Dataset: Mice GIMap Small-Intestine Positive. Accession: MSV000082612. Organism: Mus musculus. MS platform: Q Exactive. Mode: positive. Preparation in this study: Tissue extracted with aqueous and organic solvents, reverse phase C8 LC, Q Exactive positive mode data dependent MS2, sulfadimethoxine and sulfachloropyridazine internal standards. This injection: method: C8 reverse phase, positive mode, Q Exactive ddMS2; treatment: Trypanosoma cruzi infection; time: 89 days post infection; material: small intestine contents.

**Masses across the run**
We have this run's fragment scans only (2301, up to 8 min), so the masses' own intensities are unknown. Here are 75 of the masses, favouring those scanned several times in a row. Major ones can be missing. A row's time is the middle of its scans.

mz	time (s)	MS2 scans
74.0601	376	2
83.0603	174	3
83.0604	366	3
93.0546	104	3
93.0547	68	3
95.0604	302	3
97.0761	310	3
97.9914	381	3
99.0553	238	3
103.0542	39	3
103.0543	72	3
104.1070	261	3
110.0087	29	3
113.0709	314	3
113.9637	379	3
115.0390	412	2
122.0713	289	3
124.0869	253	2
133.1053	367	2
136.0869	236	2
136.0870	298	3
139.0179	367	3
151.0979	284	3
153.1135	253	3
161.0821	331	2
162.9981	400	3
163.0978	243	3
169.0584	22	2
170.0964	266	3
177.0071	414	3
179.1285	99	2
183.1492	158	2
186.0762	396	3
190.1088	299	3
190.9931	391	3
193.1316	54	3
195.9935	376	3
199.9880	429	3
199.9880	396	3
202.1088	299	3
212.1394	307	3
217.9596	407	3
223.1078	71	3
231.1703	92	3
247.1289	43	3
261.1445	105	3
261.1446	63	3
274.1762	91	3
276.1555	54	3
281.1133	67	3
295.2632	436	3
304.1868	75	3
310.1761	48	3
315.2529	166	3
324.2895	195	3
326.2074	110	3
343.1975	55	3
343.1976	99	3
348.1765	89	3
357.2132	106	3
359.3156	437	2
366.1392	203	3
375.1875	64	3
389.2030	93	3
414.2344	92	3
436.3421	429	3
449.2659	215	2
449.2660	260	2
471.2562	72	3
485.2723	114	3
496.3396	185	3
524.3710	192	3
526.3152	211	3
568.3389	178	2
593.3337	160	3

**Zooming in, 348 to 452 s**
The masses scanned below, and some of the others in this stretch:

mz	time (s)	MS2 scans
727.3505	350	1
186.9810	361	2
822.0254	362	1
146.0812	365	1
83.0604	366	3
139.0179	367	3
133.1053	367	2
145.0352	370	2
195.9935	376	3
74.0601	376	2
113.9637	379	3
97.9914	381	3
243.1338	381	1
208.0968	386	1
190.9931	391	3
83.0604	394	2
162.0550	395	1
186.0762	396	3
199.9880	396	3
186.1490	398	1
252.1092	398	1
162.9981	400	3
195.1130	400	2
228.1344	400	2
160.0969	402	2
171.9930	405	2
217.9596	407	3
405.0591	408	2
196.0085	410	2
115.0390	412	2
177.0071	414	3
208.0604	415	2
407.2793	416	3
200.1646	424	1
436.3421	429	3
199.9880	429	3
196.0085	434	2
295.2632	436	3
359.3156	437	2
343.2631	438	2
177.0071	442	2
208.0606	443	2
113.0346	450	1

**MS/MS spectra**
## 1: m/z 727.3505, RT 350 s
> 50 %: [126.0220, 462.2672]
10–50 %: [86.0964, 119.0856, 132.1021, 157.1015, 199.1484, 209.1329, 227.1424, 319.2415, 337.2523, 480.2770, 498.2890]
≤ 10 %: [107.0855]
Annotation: Low-mass fragments fit 157.1015 C12H13+, 132.1021 C6H14NO2+, 119.0856 C9H11+, 107.0855 C8H11+, 86.0964 C5H12N+. No formula scored well. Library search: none.

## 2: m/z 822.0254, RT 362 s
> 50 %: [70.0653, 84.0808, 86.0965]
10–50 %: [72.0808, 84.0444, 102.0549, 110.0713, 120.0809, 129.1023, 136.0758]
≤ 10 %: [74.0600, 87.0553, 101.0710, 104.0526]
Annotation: Low-mass fragments fit 136.0758 C8H10NO+, 129.1023 C6H13N2O+, 120.0809 C8H10N+, 110.0713 C5H8N3+, 102.0549 C4H8NO2+, 101.0710 C4H9N2O+, 86.0965 C5H12N+, 84.0808 C5H10N+, 84.0444 C4H6NO+, 74.0600 C3H8NO+, 72.0808 C4H10N+, 70.0653 C4H8N+. No formula scored well. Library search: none.

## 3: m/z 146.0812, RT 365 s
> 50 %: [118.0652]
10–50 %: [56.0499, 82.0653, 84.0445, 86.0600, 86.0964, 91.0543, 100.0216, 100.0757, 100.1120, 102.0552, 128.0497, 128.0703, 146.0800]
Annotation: Ion formula probably C6H12NO3+.

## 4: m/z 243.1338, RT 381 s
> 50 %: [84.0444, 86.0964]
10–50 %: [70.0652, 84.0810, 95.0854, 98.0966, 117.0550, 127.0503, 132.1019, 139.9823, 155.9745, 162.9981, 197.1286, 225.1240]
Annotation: Ion formula C11H19N2O4+; adduct and structure open. (p = 1.00). Class: Carboxylic acids and derivatives.
Annotated peaks:
70.0652 C4H8N+ loss of C7H11NO4
84.0444 C4H6NO+ loss of C7H13NO3
84.0810 C5H10N+ loss of C6H9NO4
86.0964 C5H12N+ loss of C6H7NO4
95.0854 C7H11+ loss of C4H8N2O4
98.0966 C6H12N+ loss of C5H7NO4
117.0550 C5H9O3+ loss of C6H10N2O
127.0503 C5H7N2O2+ loss of C6H12O2
132.1019 C6H14NO2+ loss of C5H5NO2
197.1286 C10H17N2O2+ loss of CH2O2
225.1240 C11H17N2O3+ loss of H2O

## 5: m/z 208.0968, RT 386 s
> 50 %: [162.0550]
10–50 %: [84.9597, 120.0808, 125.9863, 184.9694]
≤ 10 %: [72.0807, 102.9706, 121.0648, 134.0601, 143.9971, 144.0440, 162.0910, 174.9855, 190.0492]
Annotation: C11H14NO3+; most likely C11H13NO3 as [M+H]+. No structure assigned. (p = 0.91).
Candidates for C11H13NO3 [M+H]+, with the chance of each:
N-acetylphenylalanine, CC(=O)NC(Cc1ccccc1)C(=O)O, p=0.48
ethyl 2-acetamidobenzoate, CCOC(=O)c1ccccc1NC(C)=O, p=0.04
none of these, p=0.48
Annotated peaks:
72.0807 C4H10N+ loss of C7H4O3
120.0808 C8H10N+ loss of C3H4O3
134.0601 C8H8NO+ loss of C3H6O2
162.0550 C9H8NO2+ loss of C2H6O
162.0910 C10H12NO+ loss of CH2O2

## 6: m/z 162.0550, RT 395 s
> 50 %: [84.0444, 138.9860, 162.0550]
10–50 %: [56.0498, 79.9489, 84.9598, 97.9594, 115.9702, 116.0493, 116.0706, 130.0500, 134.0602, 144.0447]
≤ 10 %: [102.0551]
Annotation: Ion formula C9H8NO2+; adduct and structure open.

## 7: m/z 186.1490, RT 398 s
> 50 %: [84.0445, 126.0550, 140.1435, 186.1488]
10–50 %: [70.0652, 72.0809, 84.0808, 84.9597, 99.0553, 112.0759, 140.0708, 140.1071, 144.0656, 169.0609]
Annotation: C10H20NO2+; most likely C10H19NO2 as [M+H]+. No structure assigned. (p = 0.77).
Candidates for C10H19NO2 [M+H]+, with the chance of each:
3-methyl-2-(pent-4-enylamino)butanoic acid, C=CCCCNC(C(=O)O)C(C)C, p=0.06
2-(cyclopentylamino)-3-methylbutanoic acid, CC(C)C(NC1CCCC1)C(=O)O, p=0.05
3-methyl-2-(3-methylbut-2-enylamino)butanoic acid, CC(C)=CCNC(C(=O)O)C(C)C, p=0.04
none of these, p=0.85
Annotated peaks:
70.0652 C4H8N+ loss of C6H12O2
72.0809 C4H10N+ loss of C6H10O2
84.0445 C4H6NO+ loss of C6H14O
84.0808 C5H10N+ loss of C5H10O2
112.0759 C6H10NO+ loss of C4H10O
140.1071 C8H14NO+ loss of C2H6O
140.1435 C9H18N+ loss of CH2O2
186.1488 C10H20NO2+ precursor

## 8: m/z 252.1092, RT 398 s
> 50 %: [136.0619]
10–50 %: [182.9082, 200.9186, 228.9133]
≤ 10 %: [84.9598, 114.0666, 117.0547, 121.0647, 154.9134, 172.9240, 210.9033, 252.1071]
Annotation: C10H14N5O3+; most likely C10H13N5O3 as [M+H]+. No structure assigned. (p = 0.98).
Candidates for C10H13N5O3 [M+H]+, with the chance of each:
Deoxyadenosine, Nc1ncnc2c1ncn2C1CC(O)C(CO)O1, p=0.21
5'-deoxyadenosine, CC1OC(n2cnc3c(N)ncnc32)C(O)C1O, p=0.11
cordycepin, Nc1ncnc2c1ncn2C1OC(CO)CC1O, p=0.10
none of these, p=0.58
Annotated peaks:
117.0547 C5H9O3+ loss of C5H5N5
136.0619 C5H6N5+ loss of C5H8O3
252.1071 C10H14N5O3+ precursor

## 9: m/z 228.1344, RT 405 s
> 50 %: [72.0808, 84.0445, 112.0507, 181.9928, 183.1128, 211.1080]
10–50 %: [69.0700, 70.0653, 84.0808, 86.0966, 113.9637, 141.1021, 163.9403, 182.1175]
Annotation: Ion formula C10H18N3O3+; adduct and structure open. (p = 0.99). Class: Carboxylic acids and derivatives.
Candidates for C10H17N3O3 [M+H]+, with the chance of each:
Cordycedipeptide A, CCC(C)C1NC(=O)C(CC(N)=O)NC1=O, p=0.10
CC(C)C1NC(=O)C(CCC(N)=O)NC1=O (in silico), p=0.09
CC(C)CC1NC(=O)C(CC(N)=O)NC1=O, p=0.07
none of these, p=0.74
Annotated peaks:
69.0700 C5H9+ loss of C5H9N3O3
70.0653 C4H8N+ loss of C6H10N2O3
72.0808 C4H10N+ loss of C6H8N2O3
84.0445 C4H6NO+ loss of C6H12N2O2
84.0808 C5H10N+ loss of C5H8N2O3
86.0966 C5H12N+ loss of C5H6N2O3
112.0507 C4H6N3O+ loss of C6H12O2
141.1021 C7H13N2O+ loss of C3H5NO2
183.1128 C9H15N2O2+ loss of CH3NO
211.1080 C10H15N2O3+ loss of NH3

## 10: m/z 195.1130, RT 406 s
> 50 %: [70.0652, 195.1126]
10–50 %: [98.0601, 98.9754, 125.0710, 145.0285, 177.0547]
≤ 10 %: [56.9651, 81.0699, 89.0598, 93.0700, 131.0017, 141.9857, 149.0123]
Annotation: Ion formula C10H15N2O2+; adduct and structure open. (p = 0.93).
Candidates for C10H14N2O2 [M+H]+, with the chance of each:
O=C1C2CCCN2C(=O)C2CCCN12, p=0.36
C=CCC1NC(=O)C2CCCN2C1=O, p=0.08
3,6-bis(prop-2-enyl)piperazine-2,5-dione, C=CCC1NC(=O)C(CC=C)NC1=O, p=0.04
none of these, p=0.52
Annotated peaks:
70.0652 C4H8N+ loss of C6H7NO2
81.0699 C6H9+ loss of C4H6N2O2
93.0700 C7H9+ loss of C3H6N2O2
98.0601 C5H8NO+ loss of C5H7NO
125.0710 C6H9N2O+ loss of C4H6O
195.1126 C10H15N2O2+ precursor

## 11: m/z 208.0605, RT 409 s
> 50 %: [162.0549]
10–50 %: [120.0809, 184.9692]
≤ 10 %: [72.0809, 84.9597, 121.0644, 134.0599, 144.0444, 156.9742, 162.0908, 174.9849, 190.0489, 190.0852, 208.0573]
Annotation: C10H10NO4+; most likely C10H9NO4 as [M+H]+. No structure assigned. (p = 0.97).
Candidates for C10H9NO4 [M+H]+, with the chance of each:
2-(6-hydroxy-2-oxo-1,3-dihydroindol-3-yl)acetic acid, O=C(O)CC1C(=O)Nc2cc(O)ccc21, p=0.15
2-(5-hydroxy-2-oxo-1,3-dihydroindol-3-yl)acetic acid, O=C(O)CC1C(=O)Nc2ccc(O)cc21 (in silico), p=0.07
2-(7-hydroxy-2-oxo-1,3-dihydroindol-3-yl)acetic acid, O=C(O)CC1C(=O)Nc2c(O)cccc21, p=0.04
none of these, p=0.74
Annotated peaks:
120.0809 C8H10N+ loss of C2O4
121.0644 C8H9O+ loss of C2HNO3
134.0599 C8H8NO+ loss of C2H2O3
162.0549 C9H8NO2+ loss of CH2O2

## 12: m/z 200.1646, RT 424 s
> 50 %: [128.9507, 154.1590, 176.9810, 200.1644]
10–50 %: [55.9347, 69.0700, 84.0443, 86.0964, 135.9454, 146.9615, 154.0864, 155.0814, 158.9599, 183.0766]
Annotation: Ion formula probably C11H22NO2+. Much of the strong signal is not assigned to this ion.

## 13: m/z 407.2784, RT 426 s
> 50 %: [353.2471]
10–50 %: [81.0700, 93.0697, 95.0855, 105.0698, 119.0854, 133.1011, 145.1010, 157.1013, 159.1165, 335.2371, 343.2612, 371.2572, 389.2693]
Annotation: C24H39O5+; most likely C24H38O5 as [M+H]+. No structure assigned. (p = 0.82). Class: Steroids and steroid derivatives.
Candidates for C24H38O5 [M+H]+, with the chance of each:
CC(CCC(=O)O)C1CCC2C3C(=O)C(O)C4CC(O)CCC4(C)C3CCC12C, p=0.05
3alpha,12beta-Dihydroxy-11-oxo-5beta-cholan-24-oic Acid, CC(CCC(=O)O)C1CCC2C3CCC4CC(O)CCC4(C)C3C(=O)C(O)C12C, p=0.04
CC(CCC(=O)O)C1CCC2C3C(=O)CC4CC(O)CCC4(C)C3C(O)CC12C, p=0.03
CC12CCC(O)CC1C(=O)CC1C2CCC2(C)C(C(CO)CCC(=O)O)CCC12 (in silico), p=0.03
none of these, p=0.85
Annotated peaks:
81.0700 C6H9+
93.0697 C7H9+
95.0855 C7H11+
105.0698 C8H9+
119.0854 C9H11+
133.1011 C10H13+
145.1010 C11H13+
157.1013 C12H13+
159.1165 C12H15+
335.2371 C24H31O+
353.2471 C24H33O2+ loss of 3 H2O
371.2572 C24H35O3+ loss of 2 H2O
389.2693 C24H37O4+ loss of H2O

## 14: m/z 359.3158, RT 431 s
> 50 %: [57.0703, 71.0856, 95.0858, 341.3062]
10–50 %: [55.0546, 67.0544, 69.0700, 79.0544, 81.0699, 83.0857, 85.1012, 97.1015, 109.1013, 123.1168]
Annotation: C21H43O4+; most likely C21H42O4 as [M+H]+. No structure assigned. (p = 0.97). Class: Glycerolipids.
Annotated peaks:
55.0546 C4H7+
57.0703 C4H9+
67.0544 C5H7+
69.0700 C5H9+
71.0856 C5H11+
79.0544 C6H7+
81.0699 C6H9+
83.0857 C6H11+
85.1012 C6H13+
95.0858 C7H11+
97.1015 C7H13+
109.1013 C8H13+
123.1168 C9H15+
341.3062 C21H41O3+ loss of H2O

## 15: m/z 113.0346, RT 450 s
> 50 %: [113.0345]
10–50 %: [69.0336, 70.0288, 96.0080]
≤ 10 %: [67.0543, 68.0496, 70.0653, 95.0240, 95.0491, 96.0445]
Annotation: Tentatively Uracil, O=c1cc[nH]c(=O)[nH]1 or a related isomer (C4H4N2O2, [M+H]+). (p = 0.58). Class: Diazines.
Candidates for C4H4N2O2 [M+H]+, with the chance of each:
Uracil, O=c1cc[nH]c(=O)[nH]1, p=0.41
none of these, p=0.59
Annotated peaks:
70.0288 C3H4NO+ loss of HNCO
95.0240 C4H3N2O+ loss of H2O
96.0080 C4H2NO2+ loss of NH3
113.0345 C4H5N2O2+ precursor

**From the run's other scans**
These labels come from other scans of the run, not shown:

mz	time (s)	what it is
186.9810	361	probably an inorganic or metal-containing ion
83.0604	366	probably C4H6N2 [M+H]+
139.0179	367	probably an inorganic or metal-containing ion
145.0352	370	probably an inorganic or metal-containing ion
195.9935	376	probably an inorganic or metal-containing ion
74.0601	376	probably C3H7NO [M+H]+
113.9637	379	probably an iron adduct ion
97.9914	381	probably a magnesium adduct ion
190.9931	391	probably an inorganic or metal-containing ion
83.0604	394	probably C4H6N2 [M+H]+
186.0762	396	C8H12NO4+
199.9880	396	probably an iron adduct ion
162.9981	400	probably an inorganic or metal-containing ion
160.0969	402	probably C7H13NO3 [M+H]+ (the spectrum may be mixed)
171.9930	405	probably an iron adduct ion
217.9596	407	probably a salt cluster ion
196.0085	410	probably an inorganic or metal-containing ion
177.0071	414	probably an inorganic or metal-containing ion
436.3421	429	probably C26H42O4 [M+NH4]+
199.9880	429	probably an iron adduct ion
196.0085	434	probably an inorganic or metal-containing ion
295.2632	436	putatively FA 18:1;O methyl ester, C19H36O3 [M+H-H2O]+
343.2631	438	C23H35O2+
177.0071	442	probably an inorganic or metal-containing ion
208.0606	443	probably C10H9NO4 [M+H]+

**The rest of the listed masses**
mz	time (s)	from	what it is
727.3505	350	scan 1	not assigned
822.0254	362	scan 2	not assigned
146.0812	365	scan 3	tentatively C6H12NO3+
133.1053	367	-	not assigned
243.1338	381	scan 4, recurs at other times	C11H19N2O4+ (perhaps background, or a peak's tail)
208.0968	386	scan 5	probably C11H13NO3 [M+H]+
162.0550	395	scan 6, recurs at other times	probably C9H8NO2+ (perhaps background, or a peak's tail)
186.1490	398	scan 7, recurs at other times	probably C10H19NO2 [M+H]+ (perhaps background, or a peak's tail)
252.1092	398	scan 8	probably C10H13N5O3 [M+H]+
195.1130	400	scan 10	C10H15N2O2+
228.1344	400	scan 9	C10H18N3O3+
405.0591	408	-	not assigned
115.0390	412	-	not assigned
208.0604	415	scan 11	probably C10H9NO4 [M+H]+
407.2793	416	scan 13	probably C24H38O5 [M+H]+
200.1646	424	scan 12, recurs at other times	tentatively C11H22NO2+ (the spectrum may be mixed) (perhaps background, or a peak's tail)
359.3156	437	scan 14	probably C21H42O4 [M+H]+
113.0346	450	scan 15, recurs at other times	tentatively Uracil or an isomer, C4H4N2O2 [M+H]+ (perhaps background, or a peak's tail)